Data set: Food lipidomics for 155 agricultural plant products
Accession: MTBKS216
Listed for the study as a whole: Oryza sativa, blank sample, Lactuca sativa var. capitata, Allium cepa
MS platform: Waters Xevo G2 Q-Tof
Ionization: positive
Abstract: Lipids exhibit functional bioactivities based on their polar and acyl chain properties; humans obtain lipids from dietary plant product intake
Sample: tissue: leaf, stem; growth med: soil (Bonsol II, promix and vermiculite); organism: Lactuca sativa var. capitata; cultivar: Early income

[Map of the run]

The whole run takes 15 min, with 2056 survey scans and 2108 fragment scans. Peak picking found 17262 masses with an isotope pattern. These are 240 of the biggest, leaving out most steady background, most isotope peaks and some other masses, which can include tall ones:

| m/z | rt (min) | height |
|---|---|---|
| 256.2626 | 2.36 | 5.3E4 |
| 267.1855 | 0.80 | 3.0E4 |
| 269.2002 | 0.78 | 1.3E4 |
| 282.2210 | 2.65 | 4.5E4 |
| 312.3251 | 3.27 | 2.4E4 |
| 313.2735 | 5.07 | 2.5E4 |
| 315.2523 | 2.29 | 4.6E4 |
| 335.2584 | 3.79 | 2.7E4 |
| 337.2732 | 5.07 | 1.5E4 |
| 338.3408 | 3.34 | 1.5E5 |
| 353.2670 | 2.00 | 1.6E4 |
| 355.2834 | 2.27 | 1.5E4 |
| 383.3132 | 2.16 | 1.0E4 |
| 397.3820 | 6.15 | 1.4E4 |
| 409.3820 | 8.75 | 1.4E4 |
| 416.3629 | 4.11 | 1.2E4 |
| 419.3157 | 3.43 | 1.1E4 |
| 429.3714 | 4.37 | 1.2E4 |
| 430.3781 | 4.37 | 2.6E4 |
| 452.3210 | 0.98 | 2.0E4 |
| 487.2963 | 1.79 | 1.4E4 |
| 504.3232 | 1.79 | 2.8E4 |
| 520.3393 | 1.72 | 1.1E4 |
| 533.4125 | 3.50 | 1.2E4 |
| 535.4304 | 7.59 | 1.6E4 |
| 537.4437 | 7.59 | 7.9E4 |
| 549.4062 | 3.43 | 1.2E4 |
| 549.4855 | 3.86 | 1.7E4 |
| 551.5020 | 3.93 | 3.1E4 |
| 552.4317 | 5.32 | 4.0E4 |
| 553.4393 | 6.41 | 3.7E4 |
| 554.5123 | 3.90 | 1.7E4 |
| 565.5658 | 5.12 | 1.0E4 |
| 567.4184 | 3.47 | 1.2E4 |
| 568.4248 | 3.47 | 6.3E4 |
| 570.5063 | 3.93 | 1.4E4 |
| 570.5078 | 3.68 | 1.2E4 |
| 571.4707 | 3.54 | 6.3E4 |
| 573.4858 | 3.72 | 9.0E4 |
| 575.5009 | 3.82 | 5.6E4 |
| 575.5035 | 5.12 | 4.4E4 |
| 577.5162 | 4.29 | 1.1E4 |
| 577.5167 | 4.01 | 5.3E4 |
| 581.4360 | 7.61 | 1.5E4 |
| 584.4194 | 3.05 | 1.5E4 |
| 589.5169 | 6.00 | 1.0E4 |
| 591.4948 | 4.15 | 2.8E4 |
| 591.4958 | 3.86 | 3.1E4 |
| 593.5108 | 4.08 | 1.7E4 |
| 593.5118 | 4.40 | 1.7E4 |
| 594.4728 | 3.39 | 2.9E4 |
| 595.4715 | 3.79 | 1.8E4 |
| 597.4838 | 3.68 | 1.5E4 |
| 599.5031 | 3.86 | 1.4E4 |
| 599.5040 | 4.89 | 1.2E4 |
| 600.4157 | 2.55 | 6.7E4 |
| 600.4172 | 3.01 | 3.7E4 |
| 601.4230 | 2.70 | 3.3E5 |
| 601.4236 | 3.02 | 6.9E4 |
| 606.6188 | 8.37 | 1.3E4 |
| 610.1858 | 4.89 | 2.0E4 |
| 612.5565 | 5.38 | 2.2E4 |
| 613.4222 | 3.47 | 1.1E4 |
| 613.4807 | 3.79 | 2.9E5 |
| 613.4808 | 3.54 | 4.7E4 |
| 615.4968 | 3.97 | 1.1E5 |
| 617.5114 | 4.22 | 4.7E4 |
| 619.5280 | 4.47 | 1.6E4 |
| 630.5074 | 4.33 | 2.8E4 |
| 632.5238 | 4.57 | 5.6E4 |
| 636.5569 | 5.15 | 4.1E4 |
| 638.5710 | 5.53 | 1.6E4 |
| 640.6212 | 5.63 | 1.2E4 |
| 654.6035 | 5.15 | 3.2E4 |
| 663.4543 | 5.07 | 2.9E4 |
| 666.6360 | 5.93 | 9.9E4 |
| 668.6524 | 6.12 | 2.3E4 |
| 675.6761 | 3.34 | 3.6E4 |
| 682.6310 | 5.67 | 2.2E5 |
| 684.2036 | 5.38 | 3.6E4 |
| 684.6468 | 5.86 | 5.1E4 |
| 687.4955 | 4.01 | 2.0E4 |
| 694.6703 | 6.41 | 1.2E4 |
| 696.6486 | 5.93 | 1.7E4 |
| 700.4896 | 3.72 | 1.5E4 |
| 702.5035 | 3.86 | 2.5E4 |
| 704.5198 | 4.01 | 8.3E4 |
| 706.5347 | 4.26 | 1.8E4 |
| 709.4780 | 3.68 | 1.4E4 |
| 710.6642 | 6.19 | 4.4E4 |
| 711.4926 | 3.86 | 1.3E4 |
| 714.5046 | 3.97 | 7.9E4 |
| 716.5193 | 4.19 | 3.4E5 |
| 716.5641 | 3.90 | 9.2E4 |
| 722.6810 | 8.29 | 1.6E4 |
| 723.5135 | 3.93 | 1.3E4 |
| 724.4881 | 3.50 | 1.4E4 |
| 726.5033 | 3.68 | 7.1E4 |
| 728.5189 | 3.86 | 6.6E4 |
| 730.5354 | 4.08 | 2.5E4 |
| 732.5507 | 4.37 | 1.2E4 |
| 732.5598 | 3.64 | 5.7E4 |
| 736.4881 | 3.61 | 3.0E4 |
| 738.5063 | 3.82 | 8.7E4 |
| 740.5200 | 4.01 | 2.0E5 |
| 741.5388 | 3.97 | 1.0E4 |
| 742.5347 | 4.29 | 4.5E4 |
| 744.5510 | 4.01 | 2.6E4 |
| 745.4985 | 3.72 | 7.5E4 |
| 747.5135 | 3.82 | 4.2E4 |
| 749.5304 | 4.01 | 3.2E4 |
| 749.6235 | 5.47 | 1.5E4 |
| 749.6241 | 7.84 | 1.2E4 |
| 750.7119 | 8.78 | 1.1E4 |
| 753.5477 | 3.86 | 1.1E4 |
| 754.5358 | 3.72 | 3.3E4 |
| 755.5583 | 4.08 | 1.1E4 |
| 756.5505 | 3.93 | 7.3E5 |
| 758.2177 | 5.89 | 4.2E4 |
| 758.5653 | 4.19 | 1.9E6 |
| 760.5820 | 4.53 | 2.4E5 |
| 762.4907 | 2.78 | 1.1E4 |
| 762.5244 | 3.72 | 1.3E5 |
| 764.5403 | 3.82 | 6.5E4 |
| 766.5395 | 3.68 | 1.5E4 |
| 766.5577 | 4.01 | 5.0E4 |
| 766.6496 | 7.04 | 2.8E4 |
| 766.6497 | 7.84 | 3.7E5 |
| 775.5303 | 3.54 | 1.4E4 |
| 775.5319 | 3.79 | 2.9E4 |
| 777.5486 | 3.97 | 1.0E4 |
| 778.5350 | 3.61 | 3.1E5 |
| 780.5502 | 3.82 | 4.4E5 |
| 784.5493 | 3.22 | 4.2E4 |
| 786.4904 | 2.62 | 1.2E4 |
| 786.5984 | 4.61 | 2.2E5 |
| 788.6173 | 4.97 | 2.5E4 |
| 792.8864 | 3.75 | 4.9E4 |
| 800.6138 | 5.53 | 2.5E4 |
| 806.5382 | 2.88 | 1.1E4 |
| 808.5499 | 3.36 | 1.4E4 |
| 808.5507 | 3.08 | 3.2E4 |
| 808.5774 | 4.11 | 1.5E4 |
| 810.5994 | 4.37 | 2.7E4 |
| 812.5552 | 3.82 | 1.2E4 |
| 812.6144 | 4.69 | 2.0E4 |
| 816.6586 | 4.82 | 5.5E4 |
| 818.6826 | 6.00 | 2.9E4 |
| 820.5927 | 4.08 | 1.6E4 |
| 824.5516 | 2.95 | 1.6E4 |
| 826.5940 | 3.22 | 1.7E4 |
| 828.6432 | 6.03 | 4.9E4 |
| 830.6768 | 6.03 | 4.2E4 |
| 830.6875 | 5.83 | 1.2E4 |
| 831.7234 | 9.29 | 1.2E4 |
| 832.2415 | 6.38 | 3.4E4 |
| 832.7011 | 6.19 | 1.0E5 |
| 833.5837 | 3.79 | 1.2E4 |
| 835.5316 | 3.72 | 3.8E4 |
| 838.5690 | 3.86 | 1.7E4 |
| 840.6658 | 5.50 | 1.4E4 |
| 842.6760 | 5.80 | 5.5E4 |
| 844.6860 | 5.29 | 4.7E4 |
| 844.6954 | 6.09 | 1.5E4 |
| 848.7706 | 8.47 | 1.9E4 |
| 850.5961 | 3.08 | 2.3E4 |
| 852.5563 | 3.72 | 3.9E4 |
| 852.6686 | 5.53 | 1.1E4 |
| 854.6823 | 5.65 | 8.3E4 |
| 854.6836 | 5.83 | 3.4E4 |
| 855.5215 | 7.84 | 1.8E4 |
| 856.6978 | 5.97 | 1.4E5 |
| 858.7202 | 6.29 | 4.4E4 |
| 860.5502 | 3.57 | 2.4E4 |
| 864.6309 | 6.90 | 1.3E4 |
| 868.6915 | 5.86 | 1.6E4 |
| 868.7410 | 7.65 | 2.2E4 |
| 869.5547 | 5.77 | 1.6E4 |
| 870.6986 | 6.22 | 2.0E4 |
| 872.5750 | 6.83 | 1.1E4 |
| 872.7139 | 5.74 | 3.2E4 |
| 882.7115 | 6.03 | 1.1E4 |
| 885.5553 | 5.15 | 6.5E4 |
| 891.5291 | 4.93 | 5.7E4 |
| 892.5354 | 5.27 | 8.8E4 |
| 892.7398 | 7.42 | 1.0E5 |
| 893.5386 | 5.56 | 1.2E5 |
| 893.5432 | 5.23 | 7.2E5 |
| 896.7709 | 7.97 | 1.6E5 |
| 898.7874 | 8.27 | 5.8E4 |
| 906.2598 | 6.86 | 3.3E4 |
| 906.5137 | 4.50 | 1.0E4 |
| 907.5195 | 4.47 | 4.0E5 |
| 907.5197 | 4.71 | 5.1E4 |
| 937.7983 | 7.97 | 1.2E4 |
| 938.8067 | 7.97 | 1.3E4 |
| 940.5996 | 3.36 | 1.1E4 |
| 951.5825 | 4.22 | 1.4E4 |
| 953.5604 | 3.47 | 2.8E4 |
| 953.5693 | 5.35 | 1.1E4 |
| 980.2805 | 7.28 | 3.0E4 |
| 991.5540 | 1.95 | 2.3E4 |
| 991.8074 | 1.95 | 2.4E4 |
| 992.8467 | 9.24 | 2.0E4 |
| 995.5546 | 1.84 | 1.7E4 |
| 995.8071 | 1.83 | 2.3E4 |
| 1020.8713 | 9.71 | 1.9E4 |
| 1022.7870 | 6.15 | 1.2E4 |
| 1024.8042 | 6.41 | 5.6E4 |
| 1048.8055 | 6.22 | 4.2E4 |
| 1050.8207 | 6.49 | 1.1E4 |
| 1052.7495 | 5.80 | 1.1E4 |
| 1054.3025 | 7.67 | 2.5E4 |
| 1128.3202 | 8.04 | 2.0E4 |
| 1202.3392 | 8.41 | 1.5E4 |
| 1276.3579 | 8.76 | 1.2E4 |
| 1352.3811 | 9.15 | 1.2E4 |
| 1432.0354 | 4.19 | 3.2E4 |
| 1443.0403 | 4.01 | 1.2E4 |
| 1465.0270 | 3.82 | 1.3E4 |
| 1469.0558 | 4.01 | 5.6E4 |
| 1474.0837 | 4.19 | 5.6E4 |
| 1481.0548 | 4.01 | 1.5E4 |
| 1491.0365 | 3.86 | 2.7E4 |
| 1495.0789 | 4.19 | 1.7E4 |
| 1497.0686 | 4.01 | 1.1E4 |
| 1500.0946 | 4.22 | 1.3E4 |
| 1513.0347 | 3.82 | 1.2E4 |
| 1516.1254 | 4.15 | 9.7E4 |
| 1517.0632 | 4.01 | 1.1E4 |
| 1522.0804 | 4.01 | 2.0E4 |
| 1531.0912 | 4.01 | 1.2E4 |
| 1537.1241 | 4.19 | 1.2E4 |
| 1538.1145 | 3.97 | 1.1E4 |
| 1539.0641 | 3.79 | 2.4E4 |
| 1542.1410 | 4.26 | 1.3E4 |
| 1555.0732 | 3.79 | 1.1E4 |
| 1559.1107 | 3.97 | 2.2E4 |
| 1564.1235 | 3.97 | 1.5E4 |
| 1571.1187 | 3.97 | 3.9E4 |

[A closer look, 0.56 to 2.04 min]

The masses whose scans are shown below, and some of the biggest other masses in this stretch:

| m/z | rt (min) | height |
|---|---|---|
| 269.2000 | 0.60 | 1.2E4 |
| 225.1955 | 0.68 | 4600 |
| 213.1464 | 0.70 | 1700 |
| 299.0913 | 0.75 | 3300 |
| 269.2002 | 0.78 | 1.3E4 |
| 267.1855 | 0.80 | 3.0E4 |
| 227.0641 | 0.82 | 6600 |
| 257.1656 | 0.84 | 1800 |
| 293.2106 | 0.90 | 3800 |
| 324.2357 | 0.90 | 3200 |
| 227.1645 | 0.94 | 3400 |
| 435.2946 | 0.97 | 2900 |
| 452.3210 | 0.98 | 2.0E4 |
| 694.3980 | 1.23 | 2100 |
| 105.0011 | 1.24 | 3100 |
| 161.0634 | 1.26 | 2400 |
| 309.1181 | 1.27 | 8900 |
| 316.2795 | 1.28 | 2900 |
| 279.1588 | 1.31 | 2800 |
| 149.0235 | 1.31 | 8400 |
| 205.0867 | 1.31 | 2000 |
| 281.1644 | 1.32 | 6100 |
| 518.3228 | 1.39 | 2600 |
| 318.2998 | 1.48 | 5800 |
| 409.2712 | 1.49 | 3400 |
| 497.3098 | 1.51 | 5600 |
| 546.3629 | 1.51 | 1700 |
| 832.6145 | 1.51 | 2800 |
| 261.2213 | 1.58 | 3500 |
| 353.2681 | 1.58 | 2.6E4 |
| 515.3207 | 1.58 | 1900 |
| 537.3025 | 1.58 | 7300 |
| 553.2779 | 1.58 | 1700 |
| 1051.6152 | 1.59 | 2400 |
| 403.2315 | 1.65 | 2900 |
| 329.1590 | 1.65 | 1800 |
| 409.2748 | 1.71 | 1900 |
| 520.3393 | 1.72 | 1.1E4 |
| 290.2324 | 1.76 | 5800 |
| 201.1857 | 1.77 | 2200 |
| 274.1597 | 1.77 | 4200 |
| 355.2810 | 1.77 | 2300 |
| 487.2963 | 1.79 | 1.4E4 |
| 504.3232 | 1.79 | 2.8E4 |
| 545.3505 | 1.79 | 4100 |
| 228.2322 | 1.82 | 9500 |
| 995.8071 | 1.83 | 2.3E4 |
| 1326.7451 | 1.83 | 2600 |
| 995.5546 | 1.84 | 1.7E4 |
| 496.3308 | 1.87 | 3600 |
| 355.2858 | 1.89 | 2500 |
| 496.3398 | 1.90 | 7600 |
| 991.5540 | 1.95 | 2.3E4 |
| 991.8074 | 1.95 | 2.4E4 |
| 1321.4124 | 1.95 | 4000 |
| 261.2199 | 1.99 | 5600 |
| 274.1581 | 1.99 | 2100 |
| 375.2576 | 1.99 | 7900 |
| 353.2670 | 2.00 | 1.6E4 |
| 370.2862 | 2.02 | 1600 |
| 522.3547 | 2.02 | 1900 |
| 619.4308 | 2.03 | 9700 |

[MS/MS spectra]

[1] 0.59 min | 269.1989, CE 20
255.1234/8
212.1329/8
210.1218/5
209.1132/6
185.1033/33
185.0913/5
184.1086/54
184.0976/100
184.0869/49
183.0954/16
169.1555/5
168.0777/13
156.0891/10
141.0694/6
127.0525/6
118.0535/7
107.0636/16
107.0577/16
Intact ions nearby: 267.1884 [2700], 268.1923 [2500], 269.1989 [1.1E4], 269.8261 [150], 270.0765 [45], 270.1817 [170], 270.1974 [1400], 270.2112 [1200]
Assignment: [M+H]+ of C18H24N2; best candidate, uncertain: 6PPD, CC(C)CC(C)Nc1ccc(Nc2ccccc2)cc1. Much of the strong signal is not assigned to this ion.

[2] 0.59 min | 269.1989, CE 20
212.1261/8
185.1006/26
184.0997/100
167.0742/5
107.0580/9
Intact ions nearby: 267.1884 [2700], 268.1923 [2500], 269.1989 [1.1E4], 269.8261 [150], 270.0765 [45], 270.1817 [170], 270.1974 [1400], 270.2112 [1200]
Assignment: 6PPD, CC(C)CC(C)Nc1ccc(Nc2ccccc2)cc1; C18H24N2, [M+H]+. No standard was run. Class: Organonitrogen compounds. This scan alone may not settle the call.
Ranked candidates for C18H24N2 [M+H]+:
- 6PPD, CC(C)CC(C)Nc1ccc(Nc2ccccc2)cc1, p=93%
- other, p=7%

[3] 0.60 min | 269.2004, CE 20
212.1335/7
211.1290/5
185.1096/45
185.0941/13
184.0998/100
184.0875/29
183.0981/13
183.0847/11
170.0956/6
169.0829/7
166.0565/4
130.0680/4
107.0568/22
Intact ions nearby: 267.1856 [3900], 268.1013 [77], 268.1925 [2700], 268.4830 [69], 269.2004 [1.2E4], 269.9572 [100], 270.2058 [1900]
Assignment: Ion formula C18H25N2+; adduct and structure open. This scan alone may not settle the call. Much of the strong signal is not assigned to this ion.

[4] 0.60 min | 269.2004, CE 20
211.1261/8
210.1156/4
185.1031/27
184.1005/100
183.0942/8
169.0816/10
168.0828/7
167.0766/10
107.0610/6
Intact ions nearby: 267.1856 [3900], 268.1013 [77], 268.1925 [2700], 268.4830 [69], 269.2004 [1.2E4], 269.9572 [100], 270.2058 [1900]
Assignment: [M+H]+ of C18H24N2; best candidate, uncertain: 6PPD, CC(C)CC(C)Nc1ccc(Nc2ccccc2)cc1. Class: Organonitrogen compounds.
Ranked candidates for C18H24N2 [M+H]+:
- 6PPD, CC(C)CC(C)Nc1ccc(Nc2ccccc2)cc1, p=66%
- N-(4-Methylpentan-2-yl)-N-phenylbenzene-1,4-diamine, CC(C)CC(C)N(c1ccccc1)c1ccc(N)cc1, p=14%
- 4-N-(3-methylpentan-2-yl)-1-N-phenylbenzene-1,4-diamine, CCC(C)C(C)Nc1ccc(Nc2ccccc2)cc1, p=3%
- other, p=17%
Fragment ions:
- 107.0610 = C6H7N2+
- 168.0828 = C12H10N+

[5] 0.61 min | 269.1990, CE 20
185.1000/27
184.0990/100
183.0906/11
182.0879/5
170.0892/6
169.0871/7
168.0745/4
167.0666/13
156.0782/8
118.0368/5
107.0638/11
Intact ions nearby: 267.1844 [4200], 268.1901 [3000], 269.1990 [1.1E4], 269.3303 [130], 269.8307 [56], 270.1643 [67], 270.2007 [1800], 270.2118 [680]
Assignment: [M+H]+ of C18H24N2; best candidate, uncertain: 6PPD, CC(C)CC(C)Nc1ccc(Nc2ccccc2)cc1. Class: Organonitrogen compounds.
Ranked candidates for C18H24N2 [M+H]+:
- 6PPD, CC(C)CC(C)Nc1ccc(Nc2ccccc2)cc1, p=58%
- other, p=42%
Fragment ions:
- 183.0906 = C12H11N2+

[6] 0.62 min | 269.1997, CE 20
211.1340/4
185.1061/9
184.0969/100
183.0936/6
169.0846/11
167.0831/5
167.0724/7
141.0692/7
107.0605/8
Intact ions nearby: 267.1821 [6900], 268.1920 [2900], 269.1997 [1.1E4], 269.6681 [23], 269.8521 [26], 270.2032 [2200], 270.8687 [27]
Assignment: Ion formula C18H25N2+; adduct and structure open. This scan alone may not settle the call. Much of the strong signal is not assigned to this ion.

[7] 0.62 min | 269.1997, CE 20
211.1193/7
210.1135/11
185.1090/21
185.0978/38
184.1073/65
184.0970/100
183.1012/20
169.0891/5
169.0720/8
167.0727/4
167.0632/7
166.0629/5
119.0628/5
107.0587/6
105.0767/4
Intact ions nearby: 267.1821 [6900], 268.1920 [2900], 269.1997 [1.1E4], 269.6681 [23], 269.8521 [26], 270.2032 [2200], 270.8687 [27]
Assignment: Ion formula C18H25N2+; adduct and structure open. This scan alone may not settle the call. Much of the strong signal is not assigned to this ion.

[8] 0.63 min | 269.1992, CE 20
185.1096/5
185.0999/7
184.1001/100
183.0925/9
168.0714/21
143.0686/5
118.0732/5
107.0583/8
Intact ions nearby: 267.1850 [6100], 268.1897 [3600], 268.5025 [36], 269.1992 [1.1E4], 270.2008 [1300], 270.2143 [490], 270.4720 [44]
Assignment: 6PPD, CC(C)CC(C)Nc1ccc(Nc2ccccc2)cc1; C18H24N2, [M+H]+. No standard was run. Class: Organonitrogen compounds. This scan alone may not settle the call.
Ranked candidates for C18H24N2 [M+H]+:
- 6PPD, CC(C)CC(C)Nc1ccc(Nc2ccccc2)cc1, p=93%
- other, p=7%
Fragment ions:
- 183.0925 = C12H11N2+

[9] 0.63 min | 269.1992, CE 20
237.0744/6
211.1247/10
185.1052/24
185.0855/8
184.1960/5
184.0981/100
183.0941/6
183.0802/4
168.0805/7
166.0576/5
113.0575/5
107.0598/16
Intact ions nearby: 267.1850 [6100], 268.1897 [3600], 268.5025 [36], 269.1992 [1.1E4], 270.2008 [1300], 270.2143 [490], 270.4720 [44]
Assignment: [M+H]+ of C18H24N2, probably 6PPD, CC(C)CC(C)Nc1ccc(Nc2ccccc2)cc1. Class: Organonitrogen compounds.
Ranked candidates for C18H24N2 [M+H]+:
- 6PPD, CC(C)CC(C)Nc1ccc(Nc2ccccc2)cc1, p=75%
- N-(4-Methylpentan-2-yl)-N-phenylbenzene-1,4-diamine, CC(C)CC(C)N(c1ccccc1)c1ccc(N)cc1, p=16%
- other, p=9%
Fragment ions:
- 107.0598 = C6H7N2+
- 168.0805 = C12H10N+
- 185.1052 = C12H13N2+
- 211.1247 = C14H15N2+

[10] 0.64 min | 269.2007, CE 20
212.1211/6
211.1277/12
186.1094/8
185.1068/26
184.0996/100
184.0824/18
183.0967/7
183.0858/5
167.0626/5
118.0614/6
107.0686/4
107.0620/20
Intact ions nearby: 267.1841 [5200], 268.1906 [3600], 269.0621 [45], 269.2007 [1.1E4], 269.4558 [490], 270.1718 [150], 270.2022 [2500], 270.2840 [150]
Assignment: Tentatively 6PPD, CC(C)CC(C)Nc1ccc(Nc2ccccc2)cc1 or a related isomer (C18H24N2, [M+H]+). Class: Organonitrogen compounds. This scan alone may not settle the call.
Ranked candidates for C18H24N2 [M+H]+:
- 6PPD, CC(C)CC(C)Nc1ccc(Nc2ccccc2)cc1, p=48%
- 4-N-(3-methylpentan-2-yl)-1-N-phenylbenzene-1,4-diamine, CCC(C)C(C)Nc1ccc(Nc2ccccc2)cc1, p=4%
- other, p=48%
Fragment ions:
- 107.0620 = C6H7N2+
- 185.1068 = C12H13N2+

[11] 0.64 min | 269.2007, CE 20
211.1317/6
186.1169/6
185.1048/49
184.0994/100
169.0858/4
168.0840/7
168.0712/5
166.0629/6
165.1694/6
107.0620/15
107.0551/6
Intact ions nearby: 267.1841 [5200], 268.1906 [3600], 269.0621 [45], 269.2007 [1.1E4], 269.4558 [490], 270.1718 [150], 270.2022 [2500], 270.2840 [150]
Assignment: [M+H]+ of C18H24N2; best candidate, uncertain: 6PPD, CC(C)CC(C)Nc1ccc(Nc2ccccc2)cc1. Class: Organonitrogen compounds.
Ranked candidates for C18H24N2 [M+H]+:
- 6PPD, CC(C)CC(C)Nc1ccc(Nc2ccccc2)cc1, p=51%
- 4-N-(3-methylpentan-2-yl)-1-N-phenylbenzene-1,4-diamine, CCC(C)C(C)Nc1ccc(Nc2ccccc2)cc1, p=5%
- other, p=44%
Fragment ions:
- 107.0620 = C6H7N2+

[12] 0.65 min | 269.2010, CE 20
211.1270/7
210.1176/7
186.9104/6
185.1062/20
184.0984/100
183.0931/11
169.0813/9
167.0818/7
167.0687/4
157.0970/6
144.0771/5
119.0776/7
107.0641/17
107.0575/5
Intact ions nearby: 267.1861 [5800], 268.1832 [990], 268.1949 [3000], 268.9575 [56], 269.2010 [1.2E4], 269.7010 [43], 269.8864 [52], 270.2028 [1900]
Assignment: Tentatively 6PPD, CC(C)CC(C)Nc1ccc(Nc2ccccc2)cc1 or a related isomer (C18H24N2, [M+H]+). Class: Organonitrogen compounds. This scan alone may not settle the call.
Ranked candidates for C18H24N2 [M+H]+:
- 6PPD, CC(C)CC(C)Nc1ccc(Nc2ccccc2)cc1, p=48%
- 4-N-(3-methylpentan-2-yl)-1-N-phenylbenzene-1,4-diamine, CCC(C)C(C)Nc1ccc(Nc2ccccc2)cc1, p=4%
- other, p=48%
Fragment ions:
- 183.0931 = C12H11N2+
- 185.1062 = C12H13N2+

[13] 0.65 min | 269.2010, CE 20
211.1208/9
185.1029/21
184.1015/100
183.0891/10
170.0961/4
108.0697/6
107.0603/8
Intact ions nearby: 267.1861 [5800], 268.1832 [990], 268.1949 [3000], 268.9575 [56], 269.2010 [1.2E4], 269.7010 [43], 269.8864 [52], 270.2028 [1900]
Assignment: 6PPD, CC(C)CC(C)Nc1ccc(Nc2ccccc2)cc1; C18H24N2, [M+H]+. No standard was run. Class: Organonitrogen compounds.
Ranked candidates for C18H24N2 [M+H]+:
- 6PPD, CC(C)CC(C)Nc1ccc(Nc2ccccc2)cc1, p=94%
- other, p=6%
Fragment ions:
- 107.0603 = C6H7N2+
- 170.0961 = C12H12N+
- 211.1208 = C14H15N2+

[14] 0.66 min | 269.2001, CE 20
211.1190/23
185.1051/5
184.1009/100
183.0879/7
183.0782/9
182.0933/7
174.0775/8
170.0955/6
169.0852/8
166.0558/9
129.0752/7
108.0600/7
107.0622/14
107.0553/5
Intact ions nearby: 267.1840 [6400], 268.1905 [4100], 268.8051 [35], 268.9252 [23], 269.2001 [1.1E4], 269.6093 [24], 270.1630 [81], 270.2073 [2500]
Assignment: Tentatively 6PPD, CC(C)CC(C)Nc1ccc(Nc2ccccc2)cc1 or a related isomer (C18H24N2, [M+H]+). Class: Organonitrogen compounds. This scan alone may not settle the call.
Ranked candidates for C18H24N2 [M+H]+:
- 6PPD, CC(C)CC(C)Nc1ccc(Nc2ccccc2)cc1, p=48%
- 4-N-(3-methylpentan-2-yl)-1-N-phenylbenzene-1,4-diamine, CCC(C)C(C)Nc1ccc(Nc2ccccc2)cc1, p=4%
- other, p=48%
Fragment ions:
- 107.0622 = C6H7N2+
- 170.0955 = C12H12N+

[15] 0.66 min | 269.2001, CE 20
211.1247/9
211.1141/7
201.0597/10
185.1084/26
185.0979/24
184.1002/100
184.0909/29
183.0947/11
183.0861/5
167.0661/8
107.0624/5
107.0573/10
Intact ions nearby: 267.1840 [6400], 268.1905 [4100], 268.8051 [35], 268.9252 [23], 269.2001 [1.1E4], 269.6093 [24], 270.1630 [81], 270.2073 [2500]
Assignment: Tentatively 6PPD, CC(C)CC(C)Nc1ccc(Nc2ccccc2)cc1 or a related isomer (C18H24N2, [M+H]+). This scan alone may not settle the call.
Ranked candidates for C18H24N2 [M+H]+:
- 6PPD, CC(C)CC(C)Nc1ccc(Nc2ccccc2)cc1, p=48%
- 4-N-(3-methylpentan-2-yl)-1-N-phenylbenzene-1,4-diamine, CCC(C)C(C)Nc1ccc(Nc2ccccc2)cc1, p=4%
- other, p=48%
Fragment ions:
- 185.1084 = C12H13N2+
- 211.1247 = C14H15N2+

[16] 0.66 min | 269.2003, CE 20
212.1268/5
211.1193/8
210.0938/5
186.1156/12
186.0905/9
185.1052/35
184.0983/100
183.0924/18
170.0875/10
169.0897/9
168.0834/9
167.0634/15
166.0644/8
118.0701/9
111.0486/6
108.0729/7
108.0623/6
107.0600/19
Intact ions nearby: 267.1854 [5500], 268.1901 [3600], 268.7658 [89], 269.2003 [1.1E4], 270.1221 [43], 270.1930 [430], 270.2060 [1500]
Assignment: Tentatively 6PPD, CC(C)CC(C)Nc1ccc(Nc2ccccc2)cc1 or a related isomer (C18H24N2, [M+H]+). Class: Organonitrogen compounds. This scan alone may not settle the call.
Ranked candidates for C18H24N2 [M+H]+:
- 6PPD, CC(C)CC(C)Nc1ccc(Nc2ccccc2)cc1, p=48%
- 4-N-(3-methylpentan-2-yl)-1-N-phenylbenzene-1,4-diamine, CCC(C)C(C)Nc1ccc(Nc2ccccc2)cc1, p=4%
- other, p=48%
Fragment ions:
- 107.0600 = C6H7N2+
- 183.0924 = C12H11N2+
- 185.1052 = C12H13N2+

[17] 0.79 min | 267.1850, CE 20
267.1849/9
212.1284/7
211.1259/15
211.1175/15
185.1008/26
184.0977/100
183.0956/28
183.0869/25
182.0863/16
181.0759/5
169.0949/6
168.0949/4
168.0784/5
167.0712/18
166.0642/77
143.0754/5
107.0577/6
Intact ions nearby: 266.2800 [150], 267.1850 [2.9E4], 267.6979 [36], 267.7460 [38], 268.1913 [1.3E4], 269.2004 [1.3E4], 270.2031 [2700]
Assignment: Likely formula C18H22N2 ([M+H]+, ion C18H23N2+).
Fragment ions:
- 166.0642 = C12H8N+
- 181.0759 = C12H9N2+
- 267.1849 = C18H23N2+ precursor

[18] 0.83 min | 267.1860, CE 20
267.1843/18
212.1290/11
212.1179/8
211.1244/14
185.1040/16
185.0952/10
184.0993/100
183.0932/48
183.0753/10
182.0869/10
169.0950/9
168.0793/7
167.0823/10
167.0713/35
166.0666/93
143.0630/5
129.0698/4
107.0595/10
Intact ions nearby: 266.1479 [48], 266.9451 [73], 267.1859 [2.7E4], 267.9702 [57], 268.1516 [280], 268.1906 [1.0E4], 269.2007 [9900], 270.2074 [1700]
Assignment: Likely formula C18H22N2 ([M+H]+, ion C18H23N2+). This scan alone may not settle the call.
Fragment ions:
- 107.0595 = C6H7N2+
- 129.0698 = C10H9+
- 166.0666 = C12H8N+
- 168.0793 = C12H10N+
- 183.0932 = C12H11N2+
- 211.1244 = C14H15N2+
- 267.1843 = C18H23N2+ precursor

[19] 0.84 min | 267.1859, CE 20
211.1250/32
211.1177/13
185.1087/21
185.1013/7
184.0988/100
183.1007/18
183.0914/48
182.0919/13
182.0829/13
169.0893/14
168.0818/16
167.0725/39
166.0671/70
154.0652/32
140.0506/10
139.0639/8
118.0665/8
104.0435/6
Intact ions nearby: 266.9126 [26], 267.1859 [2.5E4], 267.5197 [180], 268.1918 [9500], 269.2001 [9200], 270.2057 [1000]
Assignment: Likely formula C18H22N2 ([M+H]+, ion C18H23N2+). This scan alone may not settle the call.
Fragment ions:
- 118.0665 = C8H8N+
- 140.0506 = C10H6N+
- 154.0652 = C11H8N+
- 166.0671 = C12H8N+
- 168.0818 = C12H10N+
- 183.0914 = C12H11N2+
- 185.1087 = C12H13N2+
- 211.1250 = C14H15N2+

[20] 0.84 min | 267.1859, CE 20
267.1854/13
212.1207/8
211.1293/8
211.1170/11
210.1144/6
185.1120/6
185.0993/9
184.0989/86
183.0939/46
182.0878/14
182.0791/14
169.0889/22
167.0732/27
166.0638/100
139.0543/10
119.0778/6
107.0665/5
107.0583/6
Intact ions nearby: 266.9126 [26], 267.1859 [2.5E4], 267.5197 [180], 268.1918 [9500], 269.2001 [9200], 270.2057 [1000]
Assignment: Likely formula C18H22N2 ([M+H]+, ion C18H23N2+).
Fragment ions:
- 139.0543 = C11H7+
- 166.0638 = C12H8N+
- 183.0939 = C12H11N2+
- 267.1854 = C18H23N2+ precursor

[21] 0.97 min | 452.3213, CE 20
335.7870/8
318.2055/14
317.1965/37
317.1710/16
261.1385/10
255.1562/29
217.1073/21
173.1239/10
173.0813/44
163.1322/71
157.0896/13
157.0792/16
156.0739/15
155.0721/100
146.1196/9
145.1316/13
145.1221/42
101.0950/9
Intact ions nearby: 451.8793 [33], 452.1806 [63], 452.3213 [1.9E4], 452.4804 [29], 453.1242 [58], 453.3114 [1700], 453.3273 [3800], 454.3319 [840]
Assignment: Ion formula C22H46NO8+; adduct and structure open.
Fragment ions:
- 101.0950 = C6H13O+
- 145.1221 = C8H17O2+
- 163.1322 = C8H19O3+
- 173.0813 = C8H13O4+
- 217.1073 = C10H17O5+

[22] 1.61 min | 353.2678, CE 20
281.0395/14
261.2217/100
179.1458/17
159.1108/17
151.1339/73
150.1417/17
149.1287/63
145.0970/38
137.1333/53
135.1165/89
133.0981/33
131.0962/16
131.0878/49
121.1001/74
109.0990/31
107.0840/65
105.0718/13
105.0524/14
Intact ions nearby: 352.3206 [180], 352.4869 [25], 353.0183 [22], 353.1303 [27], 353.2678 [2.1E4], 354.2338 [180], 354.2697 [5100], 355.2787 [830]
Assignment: Ion formula C21H37O4+; adduct and structure open.
Fragment ions:
- 105.0718 = C8H9+
- 107.0840 = C8H11+
- 121.1001 = C9H13+
- 135.1165 = C10H15+
- 137.1333 = C10H17+
- 261.2217 = C18H29O+

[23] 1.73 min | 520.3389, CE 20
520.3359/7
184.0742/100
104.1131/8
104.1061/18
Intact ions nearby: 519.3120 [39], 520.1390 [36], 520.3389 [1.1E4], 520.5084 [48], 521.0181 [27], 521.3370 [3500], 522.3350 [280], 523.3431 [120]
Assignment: Fragments are those of a lysophosphatidylcholine. Mass fits LPC 18:2, C26H50NO7P, as [M+H]+.
Fragment ions:
- 104.1061 = C5H14NO+
- 520.3359 = C26H51NO7P+ precursor

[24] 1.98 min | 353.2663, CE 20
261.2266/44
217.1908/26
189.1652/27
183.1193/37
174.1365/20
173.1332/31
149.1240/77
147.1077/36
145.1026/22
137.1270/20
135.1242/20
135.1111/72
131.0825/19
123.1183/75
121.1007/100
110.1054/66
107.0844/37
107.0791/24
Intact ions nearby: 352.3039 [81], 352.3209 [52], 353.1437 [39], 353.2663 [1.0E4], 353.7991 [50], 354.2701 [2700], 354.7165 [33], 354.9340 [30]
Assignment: Ion formula C21H37O4+; adduct and structure open. This scan alone may not settle the call. Much of the strong signal is not assigned to this ion.

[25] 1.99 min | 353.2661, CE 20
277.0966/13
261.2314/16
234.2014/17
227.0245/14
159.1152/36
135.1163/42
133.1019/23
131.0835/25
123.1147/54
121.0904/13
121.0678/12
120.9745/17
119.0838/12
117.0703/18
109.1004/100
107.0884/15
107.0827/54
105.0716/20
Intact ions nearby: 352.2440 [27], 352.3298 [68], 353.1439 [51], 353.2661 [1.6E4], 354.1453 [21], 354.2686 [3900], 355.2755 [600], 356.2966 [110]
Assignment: Tentative composition C21H37O4+.
Fragment ions:
- 105.0716 = C8H9+
- 109.1004 = C8H13+
- 117.0703 = C9H9+
- 119.0838 = C9H11+
- 133.1019 = C10H13+
- 135.1163 = C10H15+
- 159.1152 = C12H15+

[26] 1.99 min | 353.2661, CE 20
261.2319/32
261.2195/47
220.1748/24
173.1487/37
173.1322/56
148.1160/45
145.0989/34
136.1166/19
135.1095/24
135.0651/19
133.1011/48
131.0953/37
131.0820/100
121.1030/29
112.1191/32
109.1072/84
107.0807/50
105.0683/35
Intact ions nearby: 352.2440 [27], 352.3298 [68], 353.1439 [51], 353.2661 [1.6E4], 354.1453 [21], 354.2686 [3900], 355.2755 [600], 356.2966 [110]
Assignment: Ion formula C21H37O4+; adduct and structure open. This scan alone may not settle the call. Much of the strong signal is not assigned to this ion.

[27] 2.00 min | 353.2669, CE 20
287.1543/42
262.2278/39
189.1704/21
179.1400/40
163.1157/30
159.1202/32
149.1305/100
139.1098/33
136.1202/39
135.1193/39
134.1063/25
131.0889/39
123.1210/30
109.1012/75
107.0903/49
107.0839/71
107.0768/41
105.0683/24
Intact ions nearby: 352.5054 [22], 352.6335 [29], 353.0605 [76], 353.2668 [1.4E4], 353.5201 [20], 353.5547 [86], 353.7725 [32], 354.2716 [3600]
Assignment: Ion formula C21H37O4+; adduct and structure open. This scan alone may not settle the call. Much of the strong signal is not assigned to this ion.

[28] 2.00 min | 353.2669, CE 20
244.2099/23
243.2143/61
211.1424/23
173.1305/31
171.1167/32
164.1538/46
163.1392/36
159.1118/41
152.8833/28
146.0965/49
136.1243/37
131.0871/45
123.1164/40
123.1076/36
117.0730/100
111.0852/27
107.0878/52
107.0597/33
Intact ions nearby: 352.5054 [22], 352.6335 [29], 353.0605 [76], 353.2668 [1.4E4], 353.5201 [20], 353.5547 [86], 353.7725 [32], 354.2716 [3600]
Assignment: Ion formula C21H37O4+; adduct and structure open. This scan alone may not settle the call. Much of the strong signal is not assigned to this ion.

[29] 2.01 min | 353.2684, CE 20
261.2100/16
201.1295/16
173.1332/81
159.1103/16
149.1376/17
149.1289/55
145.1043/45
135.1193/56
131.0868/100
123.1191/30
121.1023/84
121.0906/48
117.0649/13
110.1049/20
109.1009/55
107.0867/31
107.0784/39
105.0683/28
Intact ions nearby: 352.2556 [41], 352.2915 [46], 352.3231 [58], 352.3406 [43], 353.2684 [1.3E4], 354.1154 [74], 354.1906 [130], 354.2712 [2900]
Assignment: Tentative composition C21H37O4+. Much of the strong signal is not assigned to this ion.

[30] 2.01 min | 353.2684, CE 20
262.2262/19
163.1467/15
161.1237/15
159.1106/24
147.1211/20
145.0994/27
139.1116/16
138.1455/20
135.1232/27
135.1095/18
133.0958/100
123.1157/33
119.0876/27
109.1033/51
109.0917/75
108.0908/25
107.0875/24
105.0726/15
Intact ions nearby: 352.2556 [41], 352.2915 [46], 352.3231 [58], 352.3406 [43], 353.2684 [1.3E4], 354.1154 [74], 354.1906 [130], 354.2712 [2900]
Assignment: Ion formula C21H37O4+; adduct and structure open. This scan alone may not settle the call. Much of the strong signal is not assigned to this ion.

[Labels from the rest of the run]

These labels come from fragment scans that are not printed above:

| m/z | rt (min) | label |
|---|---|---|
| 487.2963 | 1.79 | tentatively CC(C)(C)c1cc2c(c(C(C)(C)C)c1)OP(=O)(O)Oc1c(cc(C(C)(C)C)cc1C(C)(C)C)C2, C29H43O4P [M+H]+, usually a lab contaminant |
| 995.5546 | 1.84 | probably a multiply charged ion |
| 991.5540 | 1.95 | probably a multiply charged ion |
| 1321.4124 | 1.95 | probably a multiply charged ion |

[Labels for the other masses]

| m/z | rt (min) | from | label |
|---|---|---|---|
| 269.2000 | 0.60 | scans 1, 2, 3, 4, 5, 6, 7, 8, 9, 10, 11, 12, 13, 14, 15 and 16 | likely 6PPD, C18H24N2 [M+H]+, usually a lab contaminant |
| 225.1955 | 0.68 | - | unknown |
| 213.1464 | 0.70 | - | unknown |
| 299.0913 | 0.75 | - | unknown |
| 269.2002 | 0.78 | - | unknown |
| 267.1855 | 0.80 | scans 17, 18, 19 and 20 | probably C18H22N2 [M+H]+ |
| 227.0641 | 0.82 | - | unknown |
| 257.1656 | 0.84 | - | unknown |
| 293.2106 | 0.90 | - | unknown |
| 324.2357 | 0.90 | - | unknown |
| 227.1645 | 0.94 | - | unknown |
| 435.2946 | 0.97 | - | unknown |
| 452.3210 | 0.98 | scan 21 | C22H46NO8+ |
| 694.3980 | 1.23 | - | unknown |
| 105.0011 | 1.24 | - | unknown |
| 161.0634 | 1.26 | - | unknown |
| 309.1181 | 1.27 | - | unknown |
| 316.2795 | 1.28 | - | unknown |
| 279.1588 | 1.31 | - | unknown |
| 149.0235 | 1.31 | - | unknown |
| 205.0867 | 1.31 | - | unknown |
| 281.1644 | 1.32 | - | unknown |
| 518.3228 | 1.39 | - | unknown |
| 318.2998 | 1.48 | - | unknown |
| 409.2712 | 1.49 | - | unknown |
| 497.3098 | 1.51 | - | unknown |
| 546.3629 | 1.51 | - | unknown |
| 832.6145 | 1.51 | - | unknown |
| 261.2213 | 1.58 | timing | probably an in-source fragment of the molecule that gives 353.2681 (C21H37O4+) |
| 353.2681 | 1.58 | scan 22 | C21H37O4+ |
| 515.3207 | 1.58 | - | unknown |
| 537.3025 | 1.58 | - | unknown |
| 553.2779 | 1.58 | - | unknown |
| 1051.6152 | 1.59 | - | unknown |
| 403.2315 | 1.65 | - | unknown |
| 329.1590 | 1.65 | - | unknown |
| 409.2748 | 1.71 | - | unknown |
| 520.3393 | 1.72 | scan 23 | LPC 18:2, C26H50NO7P [M+H]+ |
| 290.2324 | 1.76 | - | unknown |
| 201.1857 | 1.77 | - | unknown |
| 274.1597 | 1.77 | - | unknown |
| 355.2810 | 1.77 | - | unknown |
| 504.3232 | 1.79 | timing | probably [M+NH4]+ of the molecule that gives 487.2963 (C29H43O4P), usually a lab contaminant |
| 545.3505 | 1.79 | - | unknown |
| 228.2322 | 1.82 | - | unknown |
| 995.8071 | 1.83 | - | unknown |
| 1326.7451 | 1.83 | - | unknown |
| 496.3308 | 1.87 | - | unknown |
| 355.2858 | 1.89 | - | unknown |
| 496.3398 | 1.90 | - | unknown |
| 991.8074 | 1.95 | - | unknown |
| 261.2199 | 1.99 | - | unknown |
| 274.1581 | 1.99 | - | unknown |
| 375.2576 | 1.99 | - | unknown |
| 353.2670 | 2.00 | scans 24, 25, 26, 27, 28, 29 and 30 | probably C21H37O4+ (the spectrum may be mixed) |
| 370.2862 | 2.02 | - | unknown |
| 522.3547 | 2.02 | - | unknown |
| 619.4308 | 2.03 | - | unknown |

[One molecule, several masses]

- At 1.79 min, 2 masses probably come from one molecule, tentatively CC(C)(C)c1cc2c(c(C(C)(C)C)c1)OP(=O)(O)Oc1c(cc(C(C)(C)C)cc1C(C)(C)C)C2 (C29H43O4P), usually a lab contaminant: 487.2963 [M+H]+ and 504.3232 [M+NH4]+.